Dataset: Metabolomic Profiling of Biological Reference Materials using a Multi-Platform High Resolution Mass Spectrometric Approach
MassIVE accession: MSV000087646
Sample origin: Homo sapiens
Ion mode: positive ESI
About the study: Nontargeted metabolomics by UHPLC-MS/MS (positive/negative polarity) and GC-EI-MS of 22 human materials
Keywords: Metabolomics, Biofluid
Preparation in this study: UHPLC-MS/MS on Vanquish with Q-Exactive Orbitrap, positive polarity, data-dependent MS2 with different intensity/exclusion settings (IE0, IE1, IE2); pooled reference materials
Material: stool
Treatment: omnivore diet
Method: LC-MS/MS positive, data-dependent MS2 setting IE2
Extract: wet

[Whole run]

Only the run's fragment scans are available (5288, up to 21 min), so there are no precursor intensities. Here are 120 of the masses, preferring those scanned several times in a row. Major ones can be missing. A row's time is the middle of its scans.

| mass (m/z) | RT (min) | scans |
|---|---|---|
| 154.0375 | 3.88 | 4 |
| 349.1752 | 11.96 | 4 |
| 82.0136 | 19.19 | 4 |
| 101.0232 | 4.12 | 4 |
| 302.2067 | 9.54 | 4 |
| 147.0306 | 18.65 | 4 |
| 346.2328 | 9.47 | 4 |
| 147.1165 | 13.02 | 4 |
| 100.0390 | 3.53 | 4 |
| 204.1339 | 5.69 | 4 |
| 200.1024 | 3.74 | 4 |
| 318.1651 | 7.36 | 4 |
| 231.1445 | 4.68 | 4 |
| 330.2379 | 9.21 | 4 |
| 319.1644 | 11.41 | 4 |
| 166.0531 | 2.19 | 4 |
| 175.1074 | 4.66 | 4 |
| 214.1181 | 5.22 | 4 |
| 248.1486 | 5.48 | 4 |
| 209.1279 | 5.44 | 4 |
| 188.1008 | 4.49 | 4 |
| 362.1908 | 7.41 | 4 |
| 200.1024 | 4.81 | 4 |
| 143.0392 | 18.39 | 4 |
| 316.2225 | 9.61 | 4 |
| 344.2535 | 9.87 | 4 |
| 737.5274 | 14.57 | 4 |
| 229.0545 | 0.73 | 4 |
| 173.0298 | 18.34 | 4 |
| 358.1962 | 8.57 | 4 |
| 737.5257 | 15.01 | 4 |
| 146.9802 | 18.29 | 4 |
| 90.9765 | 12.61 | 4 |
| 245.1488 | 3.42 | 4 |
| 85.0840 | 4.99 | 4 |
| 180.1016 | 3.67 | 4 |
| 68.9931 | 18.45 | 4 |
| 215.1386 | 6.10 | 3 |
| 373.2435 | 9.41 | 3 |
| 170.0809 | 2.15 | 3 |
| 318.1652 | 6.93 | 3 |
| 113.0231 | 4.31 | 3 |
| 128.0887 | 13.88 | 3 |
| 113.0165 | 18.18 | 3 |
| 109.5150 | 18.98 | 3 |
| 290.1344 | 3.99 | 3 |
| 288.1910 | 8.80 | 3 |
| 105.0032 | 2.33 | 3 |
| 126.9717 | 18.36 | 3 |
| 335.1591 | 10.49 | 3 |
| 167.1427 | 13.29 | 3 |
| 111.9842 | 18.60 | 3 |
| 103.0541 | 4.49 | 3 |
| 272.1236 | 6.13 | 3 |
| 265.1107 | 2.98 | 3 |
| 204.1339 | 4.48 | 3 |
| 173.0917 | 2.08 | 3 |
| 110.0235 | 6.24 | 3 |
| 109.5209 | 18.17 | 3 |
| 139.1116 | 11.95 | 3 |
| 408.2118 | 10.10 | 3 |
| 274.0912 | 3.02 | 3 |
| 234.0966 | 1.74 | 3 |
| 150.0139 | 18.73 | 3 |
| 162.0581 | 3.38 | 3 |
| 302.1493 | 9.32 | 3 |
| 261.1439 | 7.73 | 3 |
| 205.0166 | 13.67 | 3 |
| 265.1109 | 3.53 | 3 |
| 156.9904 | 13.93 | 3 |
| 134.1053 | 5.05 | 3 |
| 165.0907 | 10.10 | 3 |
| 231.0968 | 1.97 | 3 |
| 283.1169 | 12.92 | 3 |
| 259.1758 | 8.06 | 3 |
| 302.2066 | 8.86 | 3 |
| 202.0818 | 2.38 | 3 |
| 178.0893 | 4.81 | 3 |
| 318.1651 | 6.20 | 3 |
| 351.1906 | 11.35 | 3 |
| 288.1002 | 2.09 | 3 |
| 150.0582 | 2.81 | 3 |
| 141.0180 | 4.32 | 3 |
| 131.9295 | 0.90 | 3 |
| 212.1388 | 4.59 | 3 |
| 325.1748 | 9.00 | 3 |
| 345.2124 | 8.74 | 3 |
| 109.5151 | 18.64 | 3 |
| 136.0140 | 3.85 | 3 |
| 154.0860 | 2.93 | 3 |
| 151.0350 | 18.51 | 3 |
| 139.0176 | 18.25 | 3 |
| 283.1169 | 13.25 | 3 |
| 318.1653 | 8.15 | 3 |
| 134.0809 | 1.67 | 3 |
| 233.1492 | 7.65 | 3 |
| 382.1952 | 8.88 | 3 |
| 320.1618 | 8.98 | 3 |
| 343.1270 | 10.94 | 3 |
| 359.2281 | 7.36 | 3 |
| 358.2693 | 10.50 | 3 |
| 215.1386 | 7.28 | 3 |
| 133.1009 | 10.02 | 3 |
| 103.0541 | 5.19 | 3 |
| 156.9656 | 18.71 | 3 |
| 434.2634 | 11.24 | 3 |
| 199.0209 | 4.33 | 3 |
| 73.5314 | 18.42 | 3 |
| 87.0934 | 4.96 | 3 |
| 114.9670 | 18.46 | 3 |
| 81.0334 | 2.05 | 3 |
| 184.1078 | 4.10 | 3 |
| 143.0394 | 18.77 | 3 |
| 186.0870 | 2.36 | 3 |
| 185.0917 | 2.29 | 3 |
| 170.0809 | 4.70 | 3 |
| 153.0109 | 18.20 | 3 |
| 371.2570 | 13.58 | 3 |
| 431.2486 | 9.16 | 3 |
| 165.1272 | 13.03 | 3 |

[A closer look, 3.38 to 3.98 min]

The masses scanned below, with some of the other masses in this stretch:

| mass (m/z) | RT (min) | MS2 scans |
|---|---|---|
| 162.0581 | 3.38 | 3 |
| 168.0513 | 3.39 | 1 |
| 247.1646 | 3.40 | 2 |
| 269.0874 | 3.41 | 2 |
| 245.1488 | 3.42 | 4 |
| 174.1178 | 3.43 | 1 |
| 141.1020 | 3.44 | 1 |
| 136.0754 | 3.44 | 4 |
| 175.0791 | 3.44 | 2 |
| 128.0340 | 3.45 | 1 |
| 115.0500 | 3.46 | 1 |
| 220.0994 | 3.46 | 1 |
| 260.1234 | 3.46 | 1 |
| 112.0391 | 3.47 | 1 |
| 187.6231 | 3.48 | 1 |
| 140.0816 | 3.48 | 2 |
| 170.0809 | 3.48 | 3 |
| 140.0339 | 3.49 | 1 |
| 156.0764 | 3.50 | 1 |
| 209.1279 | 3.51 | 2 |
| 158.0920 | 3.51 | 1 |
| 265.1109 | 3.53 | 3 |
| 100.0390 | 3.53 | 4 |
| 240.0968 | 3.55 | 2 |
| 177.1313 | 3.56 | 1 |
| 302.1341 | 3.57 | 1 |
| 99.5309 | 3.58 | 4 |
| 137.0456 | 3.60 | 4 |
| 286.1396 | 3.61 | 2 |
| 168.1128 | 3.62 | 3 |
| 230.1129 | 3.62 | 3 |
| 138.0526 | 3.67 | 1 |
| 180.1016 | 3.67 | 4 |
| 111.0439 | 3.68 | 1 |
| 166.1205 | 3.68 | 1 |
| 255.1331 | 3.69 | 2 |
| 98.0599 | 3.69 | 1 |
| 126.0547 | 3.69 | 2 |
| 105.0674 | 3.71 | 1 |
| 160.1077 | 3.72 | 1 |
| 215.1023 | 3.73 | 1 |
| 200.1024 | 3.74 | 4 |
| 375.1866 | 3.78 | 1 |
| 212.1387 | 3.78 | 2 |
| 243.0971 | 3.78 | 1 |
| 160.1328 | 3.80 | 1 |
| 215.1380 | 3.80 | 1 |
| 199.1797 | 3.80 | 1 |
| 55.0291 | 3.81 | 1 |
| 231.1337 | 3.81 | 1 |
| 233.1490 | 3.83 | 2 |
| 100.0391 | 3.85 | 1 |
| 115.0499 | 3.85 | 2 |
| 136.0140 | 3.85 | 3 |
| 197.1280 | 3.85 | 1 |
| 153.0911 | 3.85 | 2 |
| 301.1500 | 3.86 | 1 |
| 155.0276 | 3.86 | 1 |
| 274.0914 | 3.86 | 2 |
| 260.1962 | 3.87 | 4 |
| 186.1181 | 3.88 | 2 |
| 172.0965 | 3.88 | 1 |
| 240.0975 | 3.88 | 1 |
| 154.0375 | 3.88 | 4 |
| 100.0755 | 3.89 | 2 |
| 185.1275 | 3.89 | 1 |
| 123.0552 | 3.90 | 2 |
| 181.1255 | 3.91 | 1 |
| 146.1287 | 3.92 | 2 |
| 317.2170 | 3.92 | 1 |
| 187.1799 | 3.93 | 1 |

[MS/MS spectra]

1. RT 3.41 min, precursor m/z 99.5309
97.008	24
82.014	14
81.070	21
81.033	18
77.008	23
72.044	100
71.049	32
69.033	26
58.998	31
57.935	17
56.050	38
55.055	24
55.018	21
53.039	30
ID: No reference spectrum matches. No confident formula.

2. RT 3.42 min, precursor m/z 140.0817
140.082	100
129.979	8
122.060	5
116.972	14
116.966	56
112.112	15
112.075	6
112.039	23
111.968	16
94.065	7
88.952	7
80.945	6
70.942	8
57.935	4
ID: Ion formula probably C6H10N3O+. Another ion of the same compound would help confirm this.

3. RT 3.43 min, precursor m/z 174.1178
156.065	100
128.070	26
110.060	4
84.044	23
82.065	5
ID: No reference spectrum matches. No confident formula.

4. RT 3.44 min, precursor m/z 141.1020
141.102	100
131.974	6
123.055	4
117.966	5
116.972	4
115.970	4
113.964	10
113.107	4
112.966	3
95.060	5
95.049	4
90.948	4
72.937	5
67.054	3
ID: Ion formula probably C7H13N2O+.

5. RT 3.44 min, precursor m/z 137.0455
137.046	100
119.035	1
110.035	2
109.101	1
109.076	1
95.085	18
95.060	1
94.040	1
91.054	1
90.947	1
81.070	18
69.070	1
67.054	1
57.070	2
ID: Likely formula C5H4N4O ([M+H]+, ion C5H5N4O+).

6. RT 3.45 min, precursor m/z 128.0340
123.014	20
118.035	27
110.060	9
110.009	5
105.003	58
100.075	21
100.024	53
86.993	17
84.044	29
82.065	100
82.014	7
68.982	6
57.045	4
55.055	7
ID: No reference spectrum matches. No confident formula. Mass differences fit CO2 to 84.044. Small ions: 84.044 C4H6NO+.

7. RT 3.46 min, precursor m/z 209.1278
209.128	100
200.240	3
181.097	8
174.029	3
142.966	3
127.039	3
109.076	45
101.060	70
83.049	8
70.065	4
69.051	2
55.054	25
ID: Ion formula C11H17N2O2+; adduct and structure open.
Peaks: 209.128 = C11H17N2O2+ (precursor); 181.097 = C9H13N2O2+ (C2H4 lost); 109.076 = C6H9N2+ (C5H8O2 lost); 101.060 = C5H9O2+ (C6H8N2 lost); 83.049 = C5H7O+ (C6H10N2O lost); 70.065 = C4H8N+ (C7H9NO2 lost); 55.054 = C4H7+ (C7H10N2O2 lost)
Ranked candidates for C11H17N2O2 [M]+: Cc1cc[n+](CCCCC(=O)O)c(N)c1 (in silico) (9%); Cc1ccc(N)[n+](CCCCC(=O)O)c1 (in silico) (5%); Cc1ccc[n+](CCCCC(=O)O)c1N (in silico) (4%); something else (82%)

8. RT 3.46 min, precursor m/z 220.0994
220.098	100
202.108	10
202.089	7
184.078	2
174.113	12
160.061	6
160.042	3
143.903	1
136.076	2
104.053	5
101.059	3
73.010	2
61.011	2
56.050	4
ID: Likely formula C9H17NO3S ([M+H]+, ion C9H18NO3S+). Likely class: Carboxylic acids and derivatives.
Peaks: 220.098 = C9H18NO3S+ (precursor); 202.089 = C9H16NO2S+ (H2O lost); 184.078 = C9H14NOS+ (2 H2O lost); 174.113 = C8H16NO3+ (CH2S lost); 160.042 = C6H10NO2S+ (C3H8O lost); 136.076 = C8H10NO+; 104.053 = C4H10NS+ (C5H8O3 lost); 101.059 = C5H9O2+ (C4H9NOS lost); 73.010 = C3H5S+ (C6H13NO3 lost); 61.011 = C2H5S+ (C7H13NO3 lost); 56.050 = C3H6N+ (C6H12O3S lost)

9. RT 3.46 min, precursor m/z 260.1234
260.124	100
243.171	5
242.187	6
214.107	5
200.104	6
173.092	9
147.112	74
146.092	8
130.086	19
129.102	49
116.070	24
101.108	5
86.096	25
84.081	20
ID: Likely formula C10H17N3O5 ([M+H]+, ion C10H18N3O5+). This scan alone may not settle the call.
Peaks: 260.124 = C10H18N3O5+ (precursor); 173.092 = C7H13N2O3+ (C3H5NO2 lost); 147.112 = C6H15N2O2+ (C4H3NO3 lost); 146.092 = C5H12N3O2+ (C5H6O3 lost); 130.086 = C6H12NO2+ (C4H6N2O3 lost); 129.102 = C6H13N2O+ (C4H5NO4 lost); 116.070 = C5H10NO2+ (C5H8N2O3 lost); 101.108 = C5H13N2+ (C5H5NO5 lost); 86.096 = C5H12N+ (C5H6N2O5 lost); 84.081 = C5H10N+ (C5H8N2O5 lost)

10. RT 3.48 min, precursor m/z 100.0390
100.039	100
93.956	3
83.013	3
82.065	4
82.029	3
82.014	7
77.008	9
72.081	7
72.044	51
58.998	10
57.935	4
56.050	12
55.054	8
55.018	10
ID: Ion formula C4H6NO2+; adduct and structure open.
Peaks: 100.039 = C4H6NO2+ (precursor); 83.013 = C4H3O2+ (NH3 lost); 82.029 = C4H4NO+ (H2O lost); 72.044 = C3H6NO+ (CO lost); 56.050 = C3H6N+ (CO2 lost); 55.018 = C3H3O+ (CH3NO lost)
Ranked candidates for C4H5NO2 [M+H]+: Succinimide, O=C1CCC(=O)N1 (11%); something else (89%)

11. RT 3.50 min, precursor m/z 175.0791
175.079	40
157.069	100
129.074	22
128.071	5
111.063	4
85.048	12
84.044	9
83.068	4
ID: Ion formula C7H12NO4+; adduct and structure open. What was isolated is the M+1 isotope of that ion.

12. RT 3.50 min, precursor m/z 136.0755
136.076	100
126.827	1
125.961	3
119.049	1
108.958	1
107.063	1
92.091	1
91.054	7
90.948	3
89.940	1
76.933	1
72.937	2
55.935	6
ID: Ion formula probably C8H10NO+.

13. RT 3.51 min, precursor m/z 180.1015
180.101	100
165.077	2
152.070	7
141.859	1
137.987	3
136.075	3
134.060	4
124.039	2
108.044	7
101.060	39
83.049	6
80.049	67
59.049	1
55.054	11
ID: Likely carboxybutylpyridinium, O=C(O)CCCC[n+]1ccccc1 (C10H14NO2, [M]+).
Peaks: 180.101 = C10H14NO2+ (precursor); 152.070 = C8H10NO2+ (C2H4 lost); 136.075 = C8H10NO+ (C2H4O lost); 134.060 = C8H8NO+ (C2H6O lost); 108.044 = C6H6NO+ (C4H8O lost); 101.060 = C5H9O2+ (piece *CCCCC(=O)O); 83.049 = C5H7O+ (C5H7NO lost); 80.049 = C5H6N+ (C5H8O2 lost); 55.054 = C4H7+ (C6H7NO2 lost)
Ranked candidates for C10H14NO2 [M]+: carboxybutylpyridinium, O=C(O)CCCC[n+]1ccccc1 (75%); something else (25%)

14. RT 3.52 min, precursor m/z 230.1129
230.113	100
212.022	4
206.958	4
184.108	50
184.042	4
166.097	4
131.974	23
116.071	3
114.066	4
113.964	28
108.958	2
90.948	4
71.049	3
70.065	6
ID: Ion formula probably C9H16N3O4+.
Peaks: 230.113 = C9H16N3O4+ (precursor); 184.108 = C8H14N3O2+ (CH2O2 lost); 166.097 = C8H12N3O+ (CH2O2 + H2O lost); 116.071 = C5H10NO2+ (C4H6N2O2 lost); 114.066 = C4H8N3O+ (C5H8O3 lost); 71.049 = C4H7O+ (C5H9N3O3 lost); 70.065 = C4H8N+ (C5H8N2O4 lost)

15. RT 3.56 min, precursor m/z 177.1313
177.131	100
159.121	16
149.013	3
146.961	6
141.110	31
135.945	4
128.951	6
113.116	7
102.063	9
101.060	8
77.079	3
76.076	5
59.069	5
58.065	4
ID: Ion formula C8H18NO3+; adduct and structure open. What was isolated is the M+1 isotope of that ion.

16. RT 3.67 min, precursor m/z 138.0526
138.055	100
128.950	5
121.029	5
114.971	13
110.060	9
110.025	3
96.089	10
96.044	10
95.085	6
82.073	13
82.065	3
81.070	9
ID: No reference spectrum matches. No confident formula. Small ions: 96.044 C5H6NO+, 82.065 C5H8N+.

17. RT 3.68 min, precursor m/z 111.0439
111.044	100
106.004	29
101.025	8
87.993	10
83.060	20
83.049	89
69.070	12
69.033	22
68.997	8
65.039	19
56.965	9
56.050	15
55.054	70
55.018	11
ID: Ion formula C6H7O2+; adduct and structure open.
Peaks: 111.044 = C6H7O2+ (precursor); 83.049 = C5H7O+ (CO lost); 69.033 = C4H5O+ (C2H2O lost); 68.997 = C3HO2+ (C3H6 lost); 65.039 = C5H5+ (CH2O2 lost); 55.054 = C4H7+ (C2O2 lost); 55.018 = C3H3O+ (C3H4O lost)
Ranked candidates for C6H6O2 [M+H]+: Resorcinol, Oc1cccc(O)c1 (33%); Hydroquinone, Oc1ccc(O)cc1 (5%); something else (62%)

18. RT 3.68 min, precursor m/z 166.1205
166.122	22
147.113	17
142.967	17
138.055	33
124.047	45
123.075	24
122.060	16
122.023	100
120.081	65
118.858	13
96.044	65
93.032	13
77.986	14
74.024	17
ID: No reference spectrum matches. No confident formula. Small ions: 122.060 C7H8NO+, 120.081 C8H10N+.

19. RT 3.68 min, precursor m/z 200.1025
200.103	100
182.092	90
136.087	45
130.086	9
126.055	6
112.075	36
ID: Likely formula C8H13N3O3 ([M+H]+, ion C8H14N3O3+). Likely class: Carboxylic acids and derivatives.
Peaks: 200.103 = C8H14N3O3+ (precursor); 182.092 = C8H12N3O2+ (H2O lost); 136.087 = C7H10N3+ (CH2O2 + H2O lost); 130.086 = C6H12NO2+ (C2H2N2O lost); 126.055 = C6H8NO2+ (C2H6N2O lost); 112.075 = C6H10NO+ (C2H4N2O2 lost)

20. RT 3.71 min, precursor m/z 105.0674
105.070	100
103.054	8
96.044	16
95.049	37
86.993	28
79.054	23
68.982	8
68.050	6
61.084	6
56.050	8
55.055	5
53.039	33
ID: Possibly a dimer of the ion at 53.039. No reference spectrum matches. No confident formula. Small ions: 56.050 C3H6N+, 55.055 C4H7+, 53.039 C4H5+.

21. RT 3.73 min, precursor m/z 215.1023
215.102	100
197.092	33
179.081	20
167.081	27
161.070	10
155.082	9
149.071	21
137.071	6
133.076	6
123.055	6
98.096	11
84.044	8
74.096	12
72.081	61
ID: Likely formula C9H14N2O4 ([M+H]+, ion C9H15N2O4+).
Peaks: 215.102 = C9H15N2O4+ (precursor); 197.092 = C9H13N2O3+ (H2O lost); 179.081 = C9H11N2O2+ (2 H2O lost); 167.081 = C8H11N2O2+ (CH4O2 lost); 161.070 = C9H9N2O+ (3 H2O lost); 155.082 = C7H11N2O2+ (C2H4O2 lost); 149.071 = C8H9N2O+; 137.071 = C7H9N2O+ (C2H6O3 lost); 133.076 = C8H9N2+; 123.055 = C6H7N2O+ (C3H8O3 lost); 98.096 = C6H12N+ (C3H3NO4 lost); 84.044 = C4H6NO+ (C5H9NO3 lost); 74.096 = C4H12N+ (C5H3NO4 lost); 72.081 = C4H10N+ (C5H5NO4 lost)

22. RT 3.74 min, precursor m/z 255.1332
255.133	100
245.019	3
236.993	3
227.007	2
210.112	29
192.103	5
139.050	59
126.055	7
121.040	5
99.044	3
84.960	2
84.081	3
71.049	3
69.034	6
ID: Likely formula C12H18N2O4 ([M+H]+, ion C12H19N2O4+). Likely class: Carboxylic acids and derivatives. This scan alone may not settle the call.
Peaks: 255.133 = C12H19N2O4+ (precursor); 210.112 = C11H16NO3+ (CH3NO lost); 192.103 = C11H14NO2+ (CH5NO2 lost); 139.050 = C6H7N2O2+ (C6H12O2 lost); 126.055 = C6H8NO2+ (C6H11NO2 lost); 121.040 = C6H5N2O+ (C6H14O3 lost); 99.044 = C5H7O2+ (C7H12N2O2 lost); 84.081 = C5H10N+ (C7H9NO4 lost); 71.049 = C4H7O+ (C8H12N2O3 lost); 69.034 = C4H5O+ (C8H14N2O3 lost)
Ranked candidates for C12H18N2O4 [M+H]+: Pyridosine, Cc1cc(=O)c(O)cn1CCCCC(N)C(=O)O (28%); Cc1c(O)c(=O)ccn1CCCCC(N)C(=O)O (10%); something else (62%)

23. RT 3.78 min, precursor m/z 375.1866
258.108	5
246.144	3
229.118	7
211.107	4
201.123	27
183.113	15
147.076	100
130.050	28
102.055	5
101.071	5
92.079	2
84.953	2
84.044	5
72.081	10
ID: Tentatively Leu-Asp-Gln, CC(C)CC(N)C(=O)NC(CC(=O)O)C(=O)NC(CCC(N)=O)C(=O)O or a related isomer (C15H26N4O7, [M+H]+).
Peaks: 258.108 = C10H16N3O5+ (C5H11NO2 lost); 229.118 = C10H17N2O4+ (C5H10N2O3 lost); 201.123 = C9H17N2O3+ (C6H10N2O4 lost); 183.113 = C9H15N2O2+ (C6H12N2O5 lost); 147.076 = C5H11N2O3+; 130.050 = C5H8NO3+; 102.055 = C4H8NO2+; 101.071 = C4H9N2O+; 84.044 = C4H6NO+; 72.081 = C4H10N+

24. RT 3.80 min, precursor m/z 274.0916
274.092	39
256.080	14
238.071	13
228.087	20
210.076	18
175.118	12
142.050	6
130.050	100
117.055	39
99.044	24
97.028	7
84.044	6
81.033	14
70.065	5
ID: Ion formula C11H16NO7+; adduct and structure open. Likely class: Carboxylic acids and derivatives.
Peaks: 274.092 = C11H16NO7+ (precursor); 238.071 = C11H12NO5+ (2 H2O lost); 228.087 = C10H14NO5+ (CH2O2 lost); 210.076 = C10H12NO4+ (CH2O2 + H2O lost); 142.050 = C6H8NO3+ (C5H8O4 lost); 130.050 = C5H8NO3+ (C6H8O4 lost); 117.055 = C5H9O3+ (C6H7NO4 lost); 99.044 = C5H7O2+ (C6H9NO5 lost); 97.028 = C5H5O2+ (C6H11NO5 lost); 84.044 = C4H6NO+ (C7H10O6 lost); 81.033 = C5H5O+ (C6H11NO6 lost); 70.065 = C4H8N+

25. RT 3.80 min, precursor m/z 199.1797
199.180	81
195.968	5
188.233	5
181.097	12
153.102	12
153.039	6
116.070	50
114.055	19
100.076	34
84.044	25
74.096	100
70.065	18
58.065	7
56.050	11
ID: Likely formula C11H22N2O ([M+H]+, ion C11H23N2O+). Likely class: Organic carbonic acids and derivatives. This scan alone may not settle the call.
Peaks: 199.180 = C11H23N2O+ (precursor); 100.076 = C5H10NO+ (C6H13N lost); 84.044 = C4H6NO+ (C7H17N lost); 74.096 = C4H12N+ (C7H11NO lost); 70.065 = C4H8N+ (C7H15NO lost); 58.065 = C3H8N+ (C8H15NO lost); 56.050 = C3H6N+ (C8H17NO lost)
Ranked candidates for C11H22N2O [M+H]+: 3-cyclohexyl-1,1-diethylurea, CCN(CC)C(=O)NC1CCCCC1 (31%); 3-(cyclopentylmethyl)-1,1-diethylurea, CCN(CC)C(=O)NCC1CCCC1 (4%); something else (65%)

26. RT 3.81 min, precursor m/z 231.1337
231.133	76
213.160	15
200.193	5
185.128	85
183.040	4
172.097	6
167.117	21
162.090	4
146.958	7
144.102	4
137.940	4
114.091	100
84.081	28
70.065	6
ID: Likely formula C10H18N2O4 ([M+H]+, ion C10H19N2O4+). Likely class: Carboxylic acids and derivatives.
Peaks: 231.133 = C10H19N2O4+ (precursor); 185.128 = C9H17N2O2+ (CH2O2 lost); 172.097 = C8H14NO3+ (C2H5NO lost); 167.117 = C9H15N2O+ (CH2O2 + H2O lost); 144.102 = C7H14NO2+ (C3H5NO2 lost); 114.091 = C6H12NO+ (C4H7NO3 lost); 84.081 = C5H10N+ (C5H9NO4 lost); 70.065 = C4H8N+ (C6H11NO4 lost)

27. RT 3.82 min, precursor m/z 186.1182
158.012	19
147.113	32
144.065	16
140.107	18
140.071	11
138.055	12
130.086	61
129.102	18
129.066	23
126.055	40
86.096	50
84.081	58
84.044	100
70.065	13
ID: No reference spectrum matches. No confident formula.

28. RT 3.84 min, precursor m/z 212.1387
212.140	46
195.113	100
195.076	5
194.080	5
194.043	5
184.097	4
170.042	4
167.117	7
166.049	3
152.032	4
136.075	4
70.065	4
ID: Ion formula C10H18N3O2+; adduct and structure open.
Peaks: 212.140 = C10H18N3O2+ (precursor); 195.113 = C10H15N2O2+ (NH3 lost); 167.117 = C9H15N2O+ (CH3NO lost)

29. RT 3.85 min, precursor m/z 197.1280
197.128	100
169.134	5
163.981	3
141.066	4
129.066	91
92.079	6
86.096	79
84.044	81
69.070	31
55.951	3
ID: Ion formula C10H17N2O2+; adduct and structure open. Likely class: Carboxylic acids and derivatives.
Peaks: 197.128 = C10H17N2O2+ (precursor); 169.134 = C9H17N2O+ (CO lost); 141.066 = C6H9N2O2+ (C4H8 lost); 129.066 = C5H9N2O2+ (C5H8 lost); 86.096 = C5H12N+ (C5H5NO2 lost); 84.044 = C4H6NO+ (C6H11NO lost); 69.070 = C5H9+ (C5H8N2O2 lost)

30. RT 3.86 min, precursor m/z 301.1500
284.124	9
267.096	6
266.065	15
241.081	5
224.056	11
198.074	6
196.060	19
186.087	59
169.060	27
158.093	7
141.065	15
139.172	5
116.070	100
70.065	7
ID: Likely formula C12H20N4O5 ([M+H]+, ion C12H21N4O5+).
Peaks: 284.124 = C12H18N3O5+ (NH3 lost); 241.081 = C10H13N2O5+ (C2H8N2 lost); 196.060 = C9H10NO4+ (C3H11N3O lost); 186.087 = C7H12N3O3+ (C5H9NO2 lost); 169.060 = C7H9N2O3+ (C5H12N2O2 lost); 158.093 = C6H12N3O2+ (C6H9NO3 lost); 141.065 = C6H9N2O2+ (C6H12N2O3 lost); 116.070 = C5H10NO2+ (C7H11N3O3 lost); 70.065 = C4H8N+

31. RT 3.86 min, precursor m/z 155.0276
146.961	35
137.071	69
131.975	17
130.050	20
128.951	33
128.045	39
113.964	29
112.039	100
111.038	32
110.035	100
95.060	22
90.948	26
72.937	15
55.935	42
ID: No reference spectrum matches. No confident formula. Small ions: 95.060 C5H7N2+.

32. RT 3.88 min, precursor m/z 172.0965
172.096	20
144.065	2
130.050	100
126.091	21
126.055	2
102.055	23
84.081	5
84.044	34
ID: Ion formula C8H14NO3+; adduct and structure open. Likely class: Carboxylic acids and derivatives.
Peaks: 172.096 = C8H14NO3+ (precursor); 130.050 = C5H8NO3+ (C3H6 lost); 126.091 = C7H12NO+ (CH2O2 lost); 102.055 = C4H8NO2+ (C4H6O lost); 84.081 = C5H10N+ (C3H4O3 lost); 84.044 = C4H6NO+ (C4H8O2 lost)

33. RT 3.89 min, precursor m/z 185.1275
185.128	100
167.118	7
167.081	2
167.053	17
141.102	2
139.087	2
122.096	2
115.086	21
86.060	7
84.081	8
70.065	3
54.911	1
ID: Ion formula C9H17N2O2+; adduct and structure open.
Peaks: 185.128 = C9H17N2O2+ (precursor); 167.118 = C9H15N2O+ (H2O lost); 141.102 = C7H13N2O+ (C2H4O lost); 139.087 = C7H11N2O+ (C2H6O lost); 122.096 = C8H12N+ (CH5NO2 lost); 115.086 = C5H11N2O+ (C4H6O lost); 86.060 = C4H8NO+ (C5H9NO lost); 84.081 = C5H10N+ (C4H7NO2 lost); 70.065 = C4H8N+ (C5H9NO2 lost)

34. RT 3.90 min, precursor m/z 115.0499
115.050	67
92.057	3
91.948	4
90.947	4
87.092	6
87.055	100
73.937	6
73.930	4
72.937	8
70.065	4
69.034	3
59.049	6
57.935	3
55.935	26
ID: Likely formula C4H6N2O2 ([M+H]+, ion C4H7N2O2+).
Peaks: 115.050 = C4H7N2O2+ (precursor); 87.055 = C3H7N2O+ (CO lost); 59.049 = C3H7O+ (CN2O lost)
Ranked candidates for C4H6N2O2 [M+H]+: 2,5-Diketopiperazine, OC1=NCC(O)=NC1 (7%); Dioxy-creatinine, CN1CC(O)=NC1=O (7%); something else (86%)

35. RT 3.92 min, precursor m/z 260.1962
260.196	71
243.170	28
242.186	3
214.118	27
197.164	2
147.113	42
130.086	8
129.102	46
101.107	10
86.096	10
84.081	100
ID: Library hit: H-Lys-Leu-OH; C12H25N3O3; [M+H]+; N(C(=O)C(N)CCCCN)C(CC(C)C)C(=O)O. Ambiguous: Lysyl-Isoleucine (CCC(C)C(NC(=O)C(N)CCCCN)C(=O)O) fits too. Belongs to Organic acids and derivatives / Carboxylic acids and derivatives.
Peaks: 260.196 = C12H26N3O3+ (precursor); 243.170 = C12H23N2O3+ (NH3 lost); 242.186 = C12H24N3O2+ (H2O lost); 197.164 = C11H21N2O+ (CH5NO2 lost); 147.113 = C6H15N2O2+ (C6H11NO lost); 130.086 = C6H12NO2+ (C6H14N2O lost); 129.102 = C6H13N2O+ (C6H13NO2 lost); 101.107 = C5H13N2+ (C7H13NO3 lost); 86.096 = C5H12N+ (C7H14N2O3 lost); 84.081 = C5H10N+ (C7H16N2O3 lost)

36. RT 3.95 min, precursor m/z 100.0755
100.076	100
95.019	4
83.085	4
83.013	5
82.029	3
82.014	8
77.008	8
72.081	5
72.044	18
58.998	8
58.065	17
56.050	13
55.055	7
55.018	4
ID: Ion formula C5H10NO+; adduct and structure open.
Peaks: 100.076 = C5H10NO+ (precursor); 72.081 = C4H10N+ (CO lost); 72.044 = C3H6NO+ (C2H4 lost); 58.065 = C3H8N+ (C2H2O lost); 56.050 = C3H6N+ (C2H4O lost); 55.055 = C4H7+ (CH3NO lost); 55.018 = C3H3O+ (C2H7N lost)

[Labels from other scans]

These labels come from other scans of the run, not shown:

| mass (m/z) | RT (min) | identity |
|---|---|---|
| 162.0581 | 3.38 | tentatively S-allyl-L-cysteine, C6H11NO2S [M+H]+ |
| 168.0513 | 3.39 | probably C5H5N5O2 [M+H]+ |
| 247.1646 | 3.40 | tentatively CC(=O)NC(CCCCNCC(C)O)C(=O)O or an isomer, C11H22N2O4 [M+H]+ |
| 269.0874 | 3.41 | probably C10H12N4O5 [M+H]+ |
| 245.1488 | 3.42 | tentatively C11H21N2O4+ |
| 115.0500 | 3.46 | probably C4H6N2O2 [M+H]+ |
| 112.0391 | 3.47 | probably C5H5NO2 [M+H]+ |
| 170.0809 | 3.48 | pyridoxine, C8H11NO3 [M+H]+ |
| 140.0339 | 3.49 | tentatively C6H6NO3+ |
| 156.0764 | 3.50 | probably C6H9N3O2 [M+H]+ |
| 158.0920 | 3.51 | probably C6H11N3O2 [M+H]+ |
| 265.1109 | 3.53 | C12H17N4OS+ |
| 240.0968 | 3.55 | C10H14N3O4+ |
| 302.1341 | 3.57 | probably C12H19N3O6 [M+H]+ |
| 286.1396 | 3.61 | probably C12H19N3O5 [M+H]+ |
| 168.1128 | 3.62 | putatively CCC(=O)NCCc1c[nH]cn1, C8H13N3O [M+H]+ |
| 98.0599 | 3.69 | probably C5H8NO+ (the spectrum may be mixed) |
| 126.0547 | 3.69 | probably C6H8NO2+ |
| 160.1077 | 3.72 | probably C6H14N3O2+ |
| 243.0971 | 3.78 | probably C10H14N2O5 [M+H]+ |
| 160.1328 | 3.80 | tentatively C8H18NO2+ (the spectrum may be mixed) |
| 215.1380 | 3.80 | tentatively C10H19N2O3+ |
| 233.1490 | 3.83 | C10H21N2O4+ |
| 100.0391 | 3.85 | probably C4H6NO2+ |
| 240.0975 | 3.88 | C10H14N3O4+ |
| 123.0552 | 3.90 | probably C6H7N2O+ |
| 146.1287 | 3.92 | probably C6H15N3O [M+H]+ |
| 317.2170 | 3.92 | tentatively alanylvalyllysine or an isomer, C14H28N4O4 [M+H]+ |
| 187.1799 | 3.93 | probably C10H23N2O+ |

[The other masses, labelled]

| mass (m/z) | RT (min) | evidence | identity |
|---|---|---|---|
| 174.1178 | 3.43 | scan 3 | not assigned |
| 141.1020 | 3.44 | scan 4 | tentatively C7H13N2O+ |
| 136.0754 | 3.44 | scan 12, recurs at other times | tentatively C8H10NO+ (perhaps background, or a peak's tail) |
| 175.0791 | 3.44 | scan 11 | perhaps an isotope peak of C7H12NO4+ |
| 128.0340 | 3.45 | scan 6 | not assigned |
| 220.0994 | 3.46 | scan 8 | probably C9H17NO3S [M+H]+ |
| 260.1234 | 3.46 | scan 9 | probably C10H17N3O5 [M+H]+ |
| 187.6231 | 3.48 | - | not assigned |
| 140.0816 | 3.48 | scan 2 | tentatively C6H10N3O+ |
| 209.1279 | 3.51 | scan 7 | C11H17N2O2+ |
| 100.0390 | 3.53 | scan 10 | C4H6NO2+ |
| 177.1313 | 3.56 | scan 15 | perhaps an isotope peak of C8H18NO3+ |
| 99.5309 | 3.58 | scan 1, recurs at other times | not assigned (perhaps background, or a peak's tail) |
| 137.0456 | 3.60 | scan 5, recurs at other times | probably C5H4N4O [M+H]+ (perhaps background, or a peak's tail) |
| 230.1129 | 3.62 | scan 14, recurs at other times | tentatively C9H16N3O4+ (perhaps background, or a peak's tail) |
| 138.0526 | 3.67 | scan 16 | not assigned |
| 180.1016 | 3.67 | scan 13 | likely carboxybutylpyridinium, C10H14NO2 [M]+ |
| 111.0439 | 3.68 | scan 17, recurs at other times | C6H7O2+ (perhaps background, or a peak's tail) |
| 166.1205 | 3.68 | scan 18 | not assigned |
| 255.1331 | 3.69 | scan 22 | probably C12H18N2O4 [M+H]+ |
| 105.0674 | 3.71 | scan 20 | not assigned |
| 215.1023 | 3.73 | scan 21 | probably C9H14N2O4 [M+H]+ |
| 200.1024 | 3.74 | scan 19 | probably C8H13N3O3 [M+H]+ |
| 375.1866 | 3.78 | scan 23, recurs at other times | tentatively Leu-Asp-Gln or an isomer, C15H26N4O7 [M+H]+ (perhaps background, or a peak's tail) |
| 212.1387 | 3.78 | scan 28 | C10H18N3O2+ |
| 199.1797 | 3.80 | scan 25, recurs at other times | probably C11H22N2O [M+H]+ (perhaps background, or a peak's tail) |
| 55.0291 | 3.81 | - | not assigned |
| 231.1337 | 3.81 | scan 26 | probably C10H18N2O4 [M+H]+ |
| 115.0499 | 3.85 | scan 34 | probably C4H6N2O2 [M+H]+ |
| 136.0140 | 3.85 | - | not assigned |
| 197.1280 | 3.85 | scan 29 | C10H17N2O2+ |
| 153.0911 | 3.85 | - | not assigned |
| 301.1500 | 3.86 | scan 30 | probably C12H20N4O5 [M+H]+ |
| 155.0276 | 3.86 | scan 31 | not assigned |
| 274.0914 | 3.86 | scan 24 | C11H16NO7+ |
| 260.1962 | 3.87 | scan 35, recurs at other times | putatively H-Lys-Leu-OH or an isomer, C12H25N3O3 [M+H]+ (perhaps background, or a peak's tail) |
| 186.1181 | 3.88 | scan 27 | not assigned |
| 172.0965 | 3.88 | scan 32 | C8H14NO3+ |
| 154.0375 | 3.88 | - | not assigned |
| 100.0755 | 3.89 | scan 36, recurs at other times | C5H10NO+ (perhaps background, or a peak's tail) |
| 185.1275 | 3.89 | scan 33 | C9H17N2O2+ |
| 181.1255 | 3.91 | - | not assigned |